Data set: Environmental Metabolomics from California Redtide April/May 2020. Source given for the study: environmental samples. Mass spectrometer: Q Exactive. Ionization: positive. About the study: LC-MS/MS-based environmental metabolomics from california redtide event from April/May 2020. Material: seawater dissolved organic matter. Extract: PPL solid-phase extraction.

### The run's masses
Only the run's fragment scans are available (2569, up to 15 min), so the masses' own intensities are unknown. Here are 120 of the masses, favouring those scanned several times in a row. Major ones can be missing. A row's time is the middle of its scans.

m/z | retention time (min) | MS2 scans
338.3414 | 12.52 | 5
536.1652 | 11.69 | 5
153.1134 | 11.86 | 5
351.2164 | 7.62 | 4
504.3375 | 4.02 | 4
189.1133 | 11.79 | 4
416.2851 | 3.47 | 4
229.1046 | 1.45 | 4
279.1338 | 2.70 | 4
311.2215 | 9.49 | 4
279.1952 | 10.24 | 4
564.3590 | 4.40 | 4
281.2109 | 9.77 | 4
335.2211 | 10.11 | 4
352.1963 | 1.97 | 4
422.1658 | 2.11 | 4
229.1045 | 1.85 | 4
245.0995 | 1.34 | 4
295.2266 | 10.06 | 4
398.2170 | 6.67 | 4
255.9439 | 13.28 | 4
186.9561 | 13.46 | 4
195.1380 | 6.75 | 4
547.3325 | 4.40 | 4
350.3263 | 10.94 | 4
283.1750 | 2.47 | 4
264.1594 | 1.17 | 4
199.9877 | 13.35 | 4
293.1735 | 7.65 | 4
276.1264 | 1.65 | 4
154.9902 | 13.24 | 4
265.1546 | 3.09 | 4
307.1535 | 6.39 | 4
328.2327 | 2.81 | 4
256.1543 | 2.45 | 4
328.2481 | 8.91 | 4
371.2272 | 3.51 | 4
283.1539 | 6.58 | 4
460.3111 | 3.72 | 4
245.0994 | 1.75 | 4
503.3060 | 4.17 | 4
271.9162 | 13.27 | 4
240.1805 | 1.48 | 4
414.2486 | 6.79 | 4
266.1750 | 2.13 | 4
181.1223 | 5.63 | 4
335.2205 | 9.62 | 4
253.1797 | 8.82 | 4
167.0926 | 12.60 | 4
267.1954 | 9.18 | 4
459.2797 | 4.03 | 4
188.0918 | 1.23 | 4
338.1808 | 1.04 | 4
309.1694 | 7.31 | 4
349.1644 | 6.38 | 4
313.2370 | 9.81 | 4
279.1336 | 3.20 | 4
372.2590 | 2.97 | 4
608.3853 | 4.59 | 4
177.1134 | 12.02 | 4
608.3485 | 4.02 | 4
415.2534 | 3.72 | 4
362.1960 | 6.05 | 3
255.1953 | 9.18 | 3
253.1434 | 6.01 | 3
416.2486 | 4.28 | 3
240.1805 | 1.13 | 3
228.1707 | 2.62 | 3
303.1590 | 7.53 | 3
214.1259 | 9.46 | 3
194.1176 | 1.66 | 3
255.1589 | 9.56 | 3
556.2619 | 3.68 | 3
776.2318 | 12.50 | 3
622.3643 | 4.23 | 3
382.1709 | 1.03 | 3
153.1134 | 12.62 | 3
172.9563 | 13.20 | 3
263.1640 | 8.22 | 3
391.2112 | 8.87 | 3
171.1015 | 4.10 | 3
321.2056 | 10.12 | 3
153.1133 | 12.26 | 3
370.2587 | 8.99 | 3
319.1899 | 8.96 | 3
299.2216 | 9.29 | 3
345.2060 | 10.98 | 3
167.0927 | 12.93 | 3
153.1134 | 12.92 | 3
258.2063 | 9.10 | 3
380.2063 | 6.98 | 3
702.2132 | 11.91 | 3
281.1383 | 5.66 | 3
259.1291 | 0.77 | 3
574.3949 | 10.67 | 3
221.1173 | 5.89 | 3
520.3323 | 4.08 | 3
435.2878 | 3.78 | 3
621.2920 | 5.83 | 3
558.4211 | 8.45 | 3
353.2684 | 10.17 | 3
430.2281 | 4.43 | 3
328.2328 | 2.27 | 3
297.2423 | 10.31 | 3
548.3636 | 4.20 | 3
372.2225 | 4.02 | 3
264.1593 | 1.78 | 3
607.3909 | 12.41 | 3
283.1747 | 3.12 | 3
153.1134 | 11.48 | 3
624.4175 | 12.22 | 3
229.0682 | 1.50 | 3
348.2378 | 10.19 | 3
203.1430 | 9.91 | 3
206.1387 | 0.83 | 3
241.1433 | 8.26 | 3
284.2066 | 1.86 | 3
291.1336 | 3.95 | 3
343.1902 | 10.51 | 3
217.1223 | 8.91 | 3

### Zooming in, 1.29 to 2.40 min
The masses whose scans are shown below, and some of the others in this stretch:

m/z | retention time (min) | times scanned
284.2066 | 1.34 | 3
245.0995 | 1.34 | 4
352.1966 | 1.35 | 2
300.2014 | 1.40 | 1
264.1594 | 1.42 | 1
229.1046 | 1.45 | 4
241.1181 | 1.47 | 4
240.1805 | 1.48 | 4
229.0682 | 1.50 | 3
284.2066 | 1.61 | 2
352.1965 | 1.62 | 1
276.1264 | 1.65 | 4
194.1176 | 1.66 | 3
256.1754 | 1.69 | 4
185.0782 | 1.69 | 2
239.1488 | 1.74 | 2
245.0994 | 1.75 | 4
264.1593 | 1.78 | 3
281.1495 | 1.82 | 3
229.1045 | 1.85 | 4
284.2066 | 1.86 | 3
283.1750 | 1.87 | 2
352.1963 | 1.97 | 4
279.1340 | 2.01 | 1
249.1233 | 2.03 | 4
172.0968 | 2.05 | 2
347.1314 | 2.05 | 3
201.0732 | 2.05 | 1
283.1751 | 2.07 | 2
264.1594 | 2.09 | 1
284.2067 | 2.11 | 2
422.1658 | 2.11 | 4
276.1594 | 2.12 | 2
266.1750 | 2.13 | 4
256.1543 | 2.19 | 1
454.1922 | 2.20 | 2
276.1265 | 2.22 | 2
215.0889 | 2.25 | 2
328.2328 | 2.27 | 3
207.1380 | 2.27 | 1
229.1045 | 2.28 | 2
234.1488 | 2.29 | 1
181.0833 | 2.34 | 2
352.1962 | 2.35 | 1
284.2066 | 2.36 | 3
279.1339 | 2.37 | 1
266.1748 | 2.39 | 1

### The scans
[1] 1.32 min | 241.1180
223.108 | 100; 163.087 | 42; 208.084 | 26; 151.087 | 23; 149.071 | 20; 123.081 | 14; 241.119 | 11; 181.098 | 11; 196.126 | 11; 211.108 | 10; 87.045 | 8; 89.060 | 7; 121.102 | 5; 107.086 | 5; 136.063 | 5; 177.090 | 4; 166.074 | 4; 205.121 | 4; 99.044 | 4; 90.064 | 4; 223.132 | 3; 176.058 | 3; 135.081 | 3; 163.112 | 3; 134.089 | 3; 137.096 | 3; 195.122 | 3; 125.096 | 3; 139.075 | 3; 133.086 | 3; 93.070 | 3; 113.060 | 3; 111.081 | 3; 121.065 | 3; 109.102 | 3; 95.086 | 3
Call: Ion C11H17N2O4+, likely [M+H]+ of C11H16N2O4; structure open. (p = 0.96).
Fragment ions:
- m/z 241.119 C11H17N2O4+ (precursor)
- m/z 223.108 C11H15N2O3+
- m/z 211.108 C10H15N2O3+
- m/z 208.084 C10H12N2O3+•
- m/z 181.098 C9H13N2O2+
- m/z 163.087 C9H11N2O+
- m/z 151.087 C8H11N2O+
- m/z 149.071 C8H9N2O+
- m/z 107.086 C8H11+
- m/z 89.060 C4H9O2+
- m/z 87.045 C4H7O2+

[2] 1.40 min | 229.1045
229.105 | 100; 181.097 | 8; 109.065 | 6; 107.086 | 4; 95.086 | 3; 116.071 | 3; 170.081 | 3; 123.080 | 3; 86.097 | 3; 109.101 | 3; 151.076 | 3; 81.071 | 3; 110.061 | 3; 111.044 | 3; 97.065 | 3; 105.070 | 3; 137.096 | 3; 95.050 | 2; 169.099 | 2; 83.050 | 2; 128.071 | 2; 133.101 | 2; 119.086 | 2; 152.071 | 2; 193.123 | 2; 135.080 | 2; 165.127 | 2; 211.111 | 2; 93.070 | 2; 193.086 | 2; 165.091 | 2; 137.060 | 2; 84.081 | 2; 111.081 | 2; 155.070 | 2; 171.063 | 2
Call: Fragments with one fitting formula: 119.086 C9H11+, 105.070 C8H9+, 93.070 C7H9+, 84.081 C5H10N+. Commonly read as 84.081 (lysine or pipecolate immonium), though other structures fit.

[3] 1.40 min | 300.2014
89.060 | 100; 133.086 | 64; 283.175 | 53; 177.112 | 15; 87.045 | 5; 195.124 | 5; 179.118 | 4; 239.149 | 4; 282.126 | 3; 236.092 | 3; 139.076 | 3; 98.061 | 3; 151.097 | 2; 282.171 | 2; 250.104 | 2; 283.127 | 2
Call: [M+NH4]+ of C12H26O7: Hexaethylene glycol, OCCOCCOCCOCCOCCOCCO. (p = 0.93). Likely class: Organooxygen compounds.
Fragment ions:
- m/z 283.175 C12H27O7+
- m/z 239.149 C10H23O6+ (piece *OCCOCCOCCOCCOCCO)
- m/z 195.124 C8H19O5+ (piece *OCCOCCOCCOCCO)
- m/z 89.060 C4H9O2+ (piece *CCOCCO)
- m/z 87.045 C4H7O2+
Structure candidates for C12H26O7 [M+NH4]+, most likely first:
- 93% Hexaethylene glycol, OCCOCCOCCOCCOCCOCCO
- 7% none of these

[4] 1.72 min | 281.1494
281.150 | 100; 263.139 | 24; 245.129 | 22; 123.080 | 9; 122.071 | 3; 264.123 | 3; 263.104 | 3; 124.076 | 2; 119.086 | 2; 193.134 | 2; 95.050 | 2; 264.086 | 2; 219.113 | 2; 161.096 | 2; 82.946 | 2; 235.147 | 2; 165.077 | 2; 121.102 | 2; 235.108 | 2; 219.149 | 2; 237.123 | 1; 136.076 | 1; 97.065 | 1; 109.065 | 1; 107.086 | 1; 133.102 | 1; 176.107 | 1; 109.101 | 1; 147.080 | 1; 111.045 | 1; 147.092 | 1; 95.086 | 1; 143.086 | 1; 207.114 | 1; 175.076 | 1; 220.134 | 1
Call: Ion formula C14H21N2O4+; adduct and structure open. (p = 1.00).
Fragment ions:
- m/z 281.150 C14H21N2O4+ (precursor)
- m/z 264.123 C14H18NO4+
- m/z 263.139 C14H19N2O3+
- m/z 245.129 C14H17N2O2+
- m/z 237.123 C12H17N2O3+
- m/z 235.108 C12H15N2O3+
- m/z 220.134 C13H18NO2+
- m/z 219.149 C13H19N2O+
- m/z 219.113 C12H15N2O2+
- m/z 207.114 C11H15N2O2+
- m/z 193.134 C11H17N2O+
- m/z 176.107 C11H14NO+
- m/z 175.076 C11H11O2+
- m/z 161.096 C11H13O+
- m/z 147.092 C9H11N2+
- m/z 147.080 C10H11O+
- m/z 143.086 C11H11+
- m/z 136.076 C8H10NO+
- m/z 124.076 C7H10NO+
- m/z 119.086 C9H11+
- m/z 111.045 C6H7O2+
- m/z 109.101 C8H13+
- m/z 109.065 C7H9O+
- m/z 107.086 C8H11+
- m/z 97.065 C6H9O+
- m/z 95.086 C7H11+
- m/z 95.050 C6H7O+

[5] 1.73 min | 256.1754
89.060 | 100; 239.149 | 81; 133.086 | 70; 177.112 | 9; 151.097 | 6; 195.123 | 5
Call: [M+NH4]+ of C10H22O6: pentaethylene glycol, OCCOCCOCCOCCOCCO. (p = 0.91). Likely class: Organooxygen compounds.
Fragment ions:
- m/z 239.149 C10H23O6+
- m/z 195.123 C8H19O5+ (piece *OCCOCCOCCOCCO)
- m/z 177.112 C8H17O4+ (piece *CCOCCOCCOCCO)
- m/z 151.097 C6H15O4+ (piece *OCCOCCOCCO)
- m/z 89.060 C4H9O2+ (piece *CCOCCO)
Structure candidates for C10H22O6 [M+NH4]+, most likely first:
- 91% pentaethylene glycol, OCCOCCOCCOCCOCCO
- 9% none of these

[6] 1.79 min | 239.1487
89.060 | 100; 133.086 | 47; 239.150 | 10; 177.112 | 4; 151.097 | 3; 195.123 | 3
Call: Ion formula C10H23O6+; adduct and structure open. (p = 1.00). Likely class: Organooxygen compounds. May be an in-source fragment.
Fragment ions:
- m/z 239.150 C10H23O6+ (precursor)
- m/z 177.112 C8H17O4+
- m/z 89.060 C4H9O2+

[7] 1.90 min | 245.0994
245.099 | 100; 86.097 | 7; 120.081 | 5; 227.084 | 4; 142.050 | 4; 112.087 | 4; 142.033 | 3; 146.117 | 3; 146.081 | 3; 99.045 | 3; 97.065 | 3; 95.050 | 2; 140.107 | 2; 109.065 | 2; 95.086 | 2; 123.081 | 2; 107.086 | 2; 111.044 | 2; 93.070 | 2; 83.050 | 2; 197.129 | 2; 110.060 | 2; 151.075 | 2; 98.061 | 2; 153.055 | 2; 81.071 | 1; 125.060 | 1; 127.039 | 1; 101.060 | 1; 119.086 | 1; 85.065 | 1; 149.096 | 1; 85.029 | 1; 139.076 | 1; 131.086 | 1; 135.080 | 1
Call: Fragments with one fitting formula: 140.107 C8H14NO+, 131.086 C10H11+, 120.081 C8H10N+, 119.086 C9H11+, 110.060 C6H8NO+, 109.065 C7H9O+, 107.086 C8H11+, 101.060 C5H9O2+, 95.086 C7H11+, 95.050 C6H7O+, 93.070 C7H9+, 85.065 C5H9O+, 83.050 C5H7O+, 81.071 C6H9+. Commonly read as 120.081 (phenylalanine immonium), though other structures fit.

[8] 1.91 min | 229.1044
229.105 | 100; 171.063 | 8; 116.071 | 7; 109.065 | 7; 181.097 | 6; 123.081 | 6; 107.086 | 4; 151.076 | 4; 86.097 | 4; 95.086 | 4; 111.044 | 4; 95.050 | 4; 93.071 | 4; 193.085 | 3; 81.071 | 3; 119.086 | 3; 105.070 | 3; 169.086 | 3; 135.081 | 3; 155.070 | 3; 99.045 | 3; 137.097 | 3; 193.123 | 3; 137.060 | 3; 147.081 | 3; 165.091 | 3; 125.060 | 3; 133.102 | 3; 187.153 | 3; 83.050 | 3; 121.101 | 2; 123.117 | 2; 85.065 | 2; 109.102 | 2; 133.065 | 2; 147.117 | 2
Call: Fragments with one fitting formula: 155.070 C8H11O3+, 119.086 C9H11+, 105.070 C8H9+, 93.071 C7H9+, 85.065 C5H9O+.

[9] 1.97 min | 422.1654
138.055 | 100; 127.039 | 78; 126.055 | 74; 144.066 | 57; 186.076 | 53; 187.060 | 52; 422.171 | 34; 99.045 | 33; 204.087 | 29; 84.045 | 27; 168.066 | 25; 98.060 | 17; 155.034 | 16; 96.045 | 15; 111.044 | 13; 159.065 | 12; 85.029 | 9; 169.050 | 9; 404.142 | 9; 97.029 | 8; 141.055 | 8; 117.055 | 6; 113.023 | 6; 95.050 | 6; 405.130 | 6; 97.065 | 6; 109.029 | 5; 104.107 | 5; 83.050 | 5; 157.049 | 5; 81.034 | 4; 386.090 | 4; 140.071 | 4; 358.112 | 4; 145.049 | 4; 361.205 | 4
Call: Ion formula C17H28NO11+; adduct and structure open. (p = 1.00). Likely class: Organooxygen compounds.
Fragment ions:
- m/z 422.171 C17H28NO11+ (precursor)
- m/z 204.087 C8H14NO5+
- m/z 187.060 C8H11O5+
- m/z 186.076 C8H12NO4+
- m/z 169.050 C8H9O4+
- m/z 168.066 C8H10NO3+
- m/z 159.065 C7H11O4+
- m/z 157.049 C7H9O4+
- m/z 155.034 C7H7O4+
- m/z 144.066 C6H10NO3+
- m/z 141.055 C7H9O3+
- m/z 140.071 C7H10NO2+
- m/z 138.055 C7H8NO2+
- m/z 127.039 C6H7O3+
- m/z 126.055 C6H8NO2+
- m/z 117.055 C5H9O3+
- m/z 113.023 C5H5O3+
- m/z 111.044 C6H7O2+
- m/z 109.029 C6H5O2+
- m/z 104.107 C5H14NO+
- m/z 99.045 C5H7O2+
- m/z 98.060 C5H8NO+
- m/z 97.065 C6H9O+
- m/z 97.029 C5H5O2+
- m/z 96.045 C5H6NO+
- m/z 95.050 C6H7O+
- m/z 85.029 C4H5O2+
- m/z 84.045 C4H6NO+
- m/z 83.050 C5H7O+
- m/z 81.034 C5H5O+

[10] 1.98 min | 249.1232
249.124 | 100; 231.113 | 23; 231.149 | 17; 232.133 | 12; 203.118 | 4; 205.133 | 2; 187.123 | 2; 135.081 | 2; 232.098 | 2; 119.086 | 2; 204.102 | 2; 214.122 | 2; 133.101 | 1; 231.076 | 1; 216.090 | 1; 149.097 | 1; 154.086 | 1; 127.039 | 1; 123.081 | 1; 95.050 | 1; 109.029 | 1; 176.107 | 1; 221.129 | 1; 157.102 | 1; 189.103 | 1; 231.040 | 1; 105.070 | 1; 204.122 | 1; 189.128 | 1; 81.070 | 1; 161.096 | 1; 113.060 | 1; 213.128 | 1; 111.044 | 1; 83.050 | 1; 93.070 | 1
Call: Ion formula C13H17N2O3+; adduct and structure open.

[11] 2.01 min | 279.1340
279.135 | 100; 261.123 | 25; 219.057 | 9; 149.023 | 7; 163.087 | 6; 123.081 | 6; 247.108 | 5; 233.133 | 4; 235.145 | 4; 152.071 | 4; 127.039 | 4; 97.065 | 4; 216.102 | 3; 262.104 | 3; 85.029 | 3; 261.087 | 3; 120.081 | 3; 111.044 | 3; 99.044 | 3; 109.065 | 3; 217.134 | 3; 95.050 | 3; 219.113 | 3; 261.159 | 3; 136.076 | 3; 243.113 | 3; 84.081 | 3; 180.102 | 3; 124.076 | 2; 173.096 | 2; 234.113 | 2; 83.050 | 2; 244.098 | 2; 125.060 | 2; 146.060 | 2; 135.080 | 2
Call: Best ion formula, uncertain: C14H19N2O4+. (p = 0.57).
Fragment ions:
- m/z 279.135 C14H19N2O4+ (precursor)
- m/z 247.108 C13H15N2O3+
- m/z 244.098 C14H14NO3+
- m/z 235.145 C13H19N2O2+
- m/z 234.113 C13H16NO3+
- m/z 219.113 C12H15N2O2+
- m/z 217.134 C13H17N2O+
- m/z 216.102 C13H14NO2+
- m/z 180.102 C10H14NO2+
- m/z 173.096 C12H13O+
- m/z 163.087 C9H11N2O+
- m/z 152.071 C8H10NO2+
- m/z 149.023 C8H5O3+
- m/z 146.060 C9H8NO+
- m/z 136.076 C8H10NO+
- m/z 127.039 C6H7O3+
- m/z 125.060 C7H9O2+
- m/z 124.076 C7H10NO+
- m/z 120.081 C8H10N+
- m/z 111.044 C6H7O2+
- m/z 109.065 C7H9O+
- m/z 99.044 C5H7O2+
- m/z 97.065 C6H9O+
- m/z 95.050 C6H7O+
- m/z 85.029 C4H5O2+
- m/z 84.081 C5H10N+
- m/z 83.050 C5H7O+

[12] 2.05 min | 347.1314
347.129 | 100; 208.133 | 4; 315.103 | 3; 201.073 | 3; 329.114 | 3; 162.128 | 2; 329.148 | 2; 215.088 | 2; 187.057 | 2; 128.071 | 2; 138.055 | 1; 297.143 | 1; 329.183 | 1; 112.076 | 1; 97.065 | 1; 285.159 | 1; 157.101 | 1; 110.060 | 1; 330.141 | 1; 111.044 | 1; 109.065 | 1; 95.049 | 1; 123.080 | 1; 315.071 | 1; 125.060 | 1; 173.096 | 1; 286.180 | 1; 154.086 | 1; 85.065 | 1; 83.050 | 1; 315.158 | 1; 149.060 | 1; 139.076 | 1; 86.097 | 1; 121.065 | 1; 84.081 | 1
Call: Neutral losses: C6H10O4 to 201.073. Fragments with one fitting formula: 173.096 C12H13O+, 154.086 C8H12NO2+, 128.071 C6H10NO2+, 121.065 C8H9O+, 112.076 C6H10NO+, 111.044 C6H7O2+, 110.060 C6H8NO+, 109.065 C7H9O+, 97.065 C6H9O+, 95.049 C6H7O+, 86.097 C5H12N+, 85.065 C5H9O+, 84.081 C5H10N+, 83.050 C5H7O+. Commonly read as 86.097 (leucine or isoleucine immonium), 84.081 (lysine or pipecolate immonium), though other structures fit.

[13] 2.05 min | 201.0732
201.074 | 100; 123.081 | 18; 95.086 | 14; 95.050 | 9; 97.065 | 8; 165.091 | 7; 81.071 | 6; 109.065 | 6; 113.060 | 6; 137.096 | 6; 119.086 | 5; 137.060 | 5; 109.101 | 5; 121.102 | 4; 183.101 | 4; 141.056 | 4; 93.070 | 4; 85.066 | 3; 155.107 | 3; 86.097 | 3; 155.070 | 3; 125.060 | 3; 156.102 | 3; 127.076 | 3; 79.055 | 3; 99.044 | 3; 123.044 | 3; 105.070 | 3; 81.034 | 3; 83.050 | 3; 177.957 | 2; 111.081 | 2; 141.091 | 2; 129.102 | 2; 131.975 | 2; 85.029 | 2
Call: No annotation.

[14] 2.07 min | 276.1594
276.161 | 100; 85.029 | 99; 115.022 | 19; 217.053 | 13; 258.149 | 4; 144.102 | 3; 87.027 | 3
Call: Best ion formula, uncertain: C16H22NO3+. (p = 0.81).
Fragment ions:
- m/z 276.161 C16H22NO3+ (precursor)
- m/z 85.029 C4H5O2+

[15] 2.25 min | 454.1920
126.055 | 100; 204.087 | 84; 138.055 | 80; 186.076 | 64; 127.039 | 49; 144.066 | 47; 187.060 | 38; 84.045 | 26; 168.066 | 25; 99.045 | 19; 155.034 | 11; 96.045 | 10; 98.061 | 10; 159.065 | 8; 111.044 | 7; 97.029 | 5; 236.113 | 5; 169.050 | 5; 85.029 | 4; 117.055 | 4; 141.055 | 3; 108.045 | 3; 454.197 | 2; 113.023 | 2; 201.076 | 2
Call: Ion formula C18H32NO12+; adduct and structure open. (p = 1.00). Likely class: Organooxygen compounds.
Fragment ions:
- m/z 454.197 C18H32NO12+ (precursor)
- m/z 236.113 C9H18NO6+
- m/z 204.087 C8H14NO5+
- m/z 187.060 C8H11O5+
- m/z 186.076 C8H12NO4+
- m/z 169.050 C8H9O4+
- m/z 168.066 C8H10NO3+
- m/z 159.065 C7H11O4+
- m/z 155.034 C7H7O4+
- m/z 144.066 C6H10NO3+
- m/z 138.055 C7H8NO2+
- m/z 127.039 C6H7O3+
- m/z 126.055 C6H8NO2+
- m/z 117.055 C5H9O3+
- m/z 111.044 C6H7O2+
- m/z 99.045 C5H7O2+
- m/z 98.061 C5H8NO+
- m/z 97.029 C5H5O2+
- m/z 96.045 C5H6NO+
- m/z 85.029 C4H5O2+
- m/z 84.045 C4H6NO+

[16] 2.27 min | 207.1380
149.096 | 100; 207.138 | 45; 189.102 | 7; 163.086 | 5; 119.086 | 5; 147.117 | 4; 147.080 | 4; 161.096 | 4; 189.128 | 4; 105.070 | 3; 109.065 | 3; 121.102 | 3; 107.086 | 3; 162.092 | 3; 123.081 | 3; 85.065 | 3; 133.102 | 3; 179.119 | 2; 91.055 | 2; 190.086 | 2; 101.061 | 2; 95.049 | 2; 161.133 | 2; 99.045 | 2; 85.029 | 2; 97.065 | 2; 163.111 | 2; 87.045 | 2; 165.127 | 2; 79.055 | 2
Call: Ion formula C13H19O2+; adduct and structure open. This scan alone may not settle the call. (p = 0.98).
Fragment ions:
- m/z 207.138 C13H19O2+ (precursor)
- m/z 149.096 C10H13O+
- m/z 147.117 C11H15+
- m/z 119.086 C9H11+

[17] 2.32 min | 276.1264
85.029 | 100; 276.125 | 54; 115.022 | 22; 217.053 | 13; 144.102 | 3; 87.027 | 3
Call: Tentative formulas, best first: C12H22NO4S+, score 0.89. Top candidate: [M+H]+ of C12H21NO4S. Under C12H22NO4S+: assigned product ions: 217.053 C9H13O4S+, 115.022 C5H7OS+, 85.029 C4H5O2+. Neutral losses: C3H9N to 217.053.

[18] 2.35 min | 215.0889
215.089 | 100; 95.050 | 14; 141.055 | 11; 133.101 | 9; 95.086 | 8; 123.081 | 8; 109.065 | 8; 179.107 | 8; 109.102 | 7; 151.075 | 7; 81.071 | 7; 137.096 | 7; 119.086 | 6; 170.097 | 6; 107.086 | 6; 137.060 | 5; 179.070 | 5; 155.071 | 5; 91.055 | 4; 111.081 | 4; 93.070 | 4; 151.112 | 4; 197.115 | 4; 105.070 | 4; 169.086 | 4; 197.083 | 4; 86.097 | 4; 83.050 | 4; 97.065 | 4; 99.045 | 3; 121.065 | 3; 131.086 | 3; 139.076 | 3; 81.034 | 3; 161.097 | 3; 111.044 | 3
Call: Fragments with one fitting formula: 141.055 C7H9O3+, 131.086 C10H11+, 105.070 C8H9+, 91.055 C7H7+. Commonly read as 91.055 (benzyl or tropylium), though other structures fit.

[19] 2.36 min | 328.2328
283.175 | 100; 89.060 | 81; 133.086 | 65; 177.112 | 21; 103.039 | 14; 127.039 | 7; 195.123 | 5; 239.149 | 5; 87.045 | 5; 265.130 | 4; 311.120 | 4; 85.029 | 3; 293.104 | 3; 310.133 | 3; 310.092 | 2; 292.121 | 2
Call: Tentatively CCOCCOCCOCCOCCOCCOCCO (C14H30O7, [M+NH4]+). (p = 0.61). Likely class: Organooxygen compounds.
Fragment ions:
- m/z 283.175 C12H27O7+
- m/z 239.149 C10H23O6+
- m/z 195.123 C8H19O5+
- m/z 177.112 C8H17O4+
- m/z 127.039 C6H7O3+
- m/z 103.039 C4H7O3+
- m/z 89.060 C4H9O2+
- m/z 87.045 C4H7O2+
Structure candidates for C14H30O7 [M+NH4]+, most likely first:
- 61% CCOCCOCCOCCOCCOCCOCCO
- 39% none of these

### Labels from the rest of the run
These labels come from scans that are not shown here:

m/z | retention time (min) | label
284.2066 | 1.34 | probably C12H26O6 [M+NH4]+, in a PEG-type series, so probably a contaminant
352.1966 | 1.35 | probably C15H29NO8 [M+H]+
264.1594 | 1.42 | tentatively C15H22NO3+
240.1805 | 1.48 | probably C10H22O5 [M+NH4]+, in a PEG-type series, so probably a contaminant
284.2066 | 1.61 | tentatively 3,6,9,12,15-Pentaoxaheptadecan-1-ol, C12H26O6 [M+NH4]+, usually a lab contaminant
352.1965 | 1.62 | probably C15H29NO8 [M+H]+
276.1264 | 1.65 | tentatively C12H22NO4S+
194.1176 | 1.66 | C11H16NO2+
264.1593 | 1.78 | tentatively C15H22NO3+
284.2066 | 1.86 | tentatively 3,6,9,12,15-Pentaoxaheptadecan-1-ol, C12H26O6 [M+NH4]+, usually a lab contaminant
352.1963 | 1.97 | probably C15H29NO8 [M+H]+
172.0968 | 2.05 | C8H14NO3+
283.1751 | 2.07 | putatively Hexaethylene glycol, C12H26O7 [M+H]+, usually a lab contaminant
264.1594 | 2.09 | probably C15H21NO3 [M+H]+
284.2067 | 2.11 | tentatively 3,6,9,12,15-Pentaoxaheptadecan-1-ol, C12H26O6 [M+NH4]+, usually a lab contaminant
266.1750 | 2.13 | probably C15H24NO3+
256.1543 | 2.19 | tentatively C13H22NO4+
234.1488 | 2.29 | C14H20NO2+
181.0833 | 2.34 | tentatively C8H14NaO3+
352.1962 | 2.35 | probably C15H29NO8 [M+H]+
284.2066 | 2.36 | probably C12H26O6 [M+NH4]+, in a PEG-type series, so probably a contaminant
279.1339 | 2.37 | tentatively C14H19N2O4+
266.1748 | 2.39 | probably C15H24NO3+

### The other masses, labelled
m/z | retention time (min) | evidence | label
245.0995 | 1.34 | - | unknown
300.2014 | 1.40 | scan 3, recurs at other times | Hexaethylene glycol, C12H26O7 [M+NH4]+, usually a lab contaminant (perhaps background, or a peak's tail)
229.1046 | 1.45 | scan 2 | unknown
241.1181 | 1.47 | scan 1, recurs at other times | probably C11H16N2O4 [M+H]+ (perhaps background, or a peak's tail)
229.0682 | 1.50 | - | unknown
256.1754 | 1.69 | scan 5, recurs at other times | pentaethylene glycol, C10H22O6 [M+NH4]+, usually a lab contaminant (perhaps background, or a peak's tail)
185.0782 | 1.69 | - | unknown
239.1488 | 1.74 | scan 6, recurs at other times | C10H23O6+ (perhaps background, or a peak's tail)
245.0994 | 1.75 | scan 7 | unknown
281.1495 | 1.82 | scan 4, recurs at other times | C14H21N2O4+ (perhaps background, or a peak's tail)
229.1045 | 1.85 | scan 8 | unknown
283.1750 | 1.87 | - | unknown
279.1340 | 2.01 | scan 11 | tentatively C14H19N2O4+
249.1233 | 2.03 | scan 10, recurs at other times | probably C13H17N2O3+ (perhaps background, or a peak's tail)
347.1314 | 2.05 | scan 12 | unknown
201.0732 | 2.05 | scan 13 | unknown
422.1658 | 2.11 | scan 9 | C17H28NO11+
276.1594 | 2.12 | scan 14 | tentatively C16H22NO3+
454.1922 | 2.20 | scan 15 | C18H32NO12+
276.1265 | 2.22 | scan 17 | unknown
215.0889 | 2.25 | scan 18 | unknown
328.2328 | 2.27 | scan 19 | tentatively CCOCCOCCOCCOCCOCCOCCO, C14H30O7 [M+NH4]+, usually a lab contaminant
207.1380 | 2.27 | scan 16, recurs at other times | probably C13H19O2+ (perhaps background, or a peak's tail)
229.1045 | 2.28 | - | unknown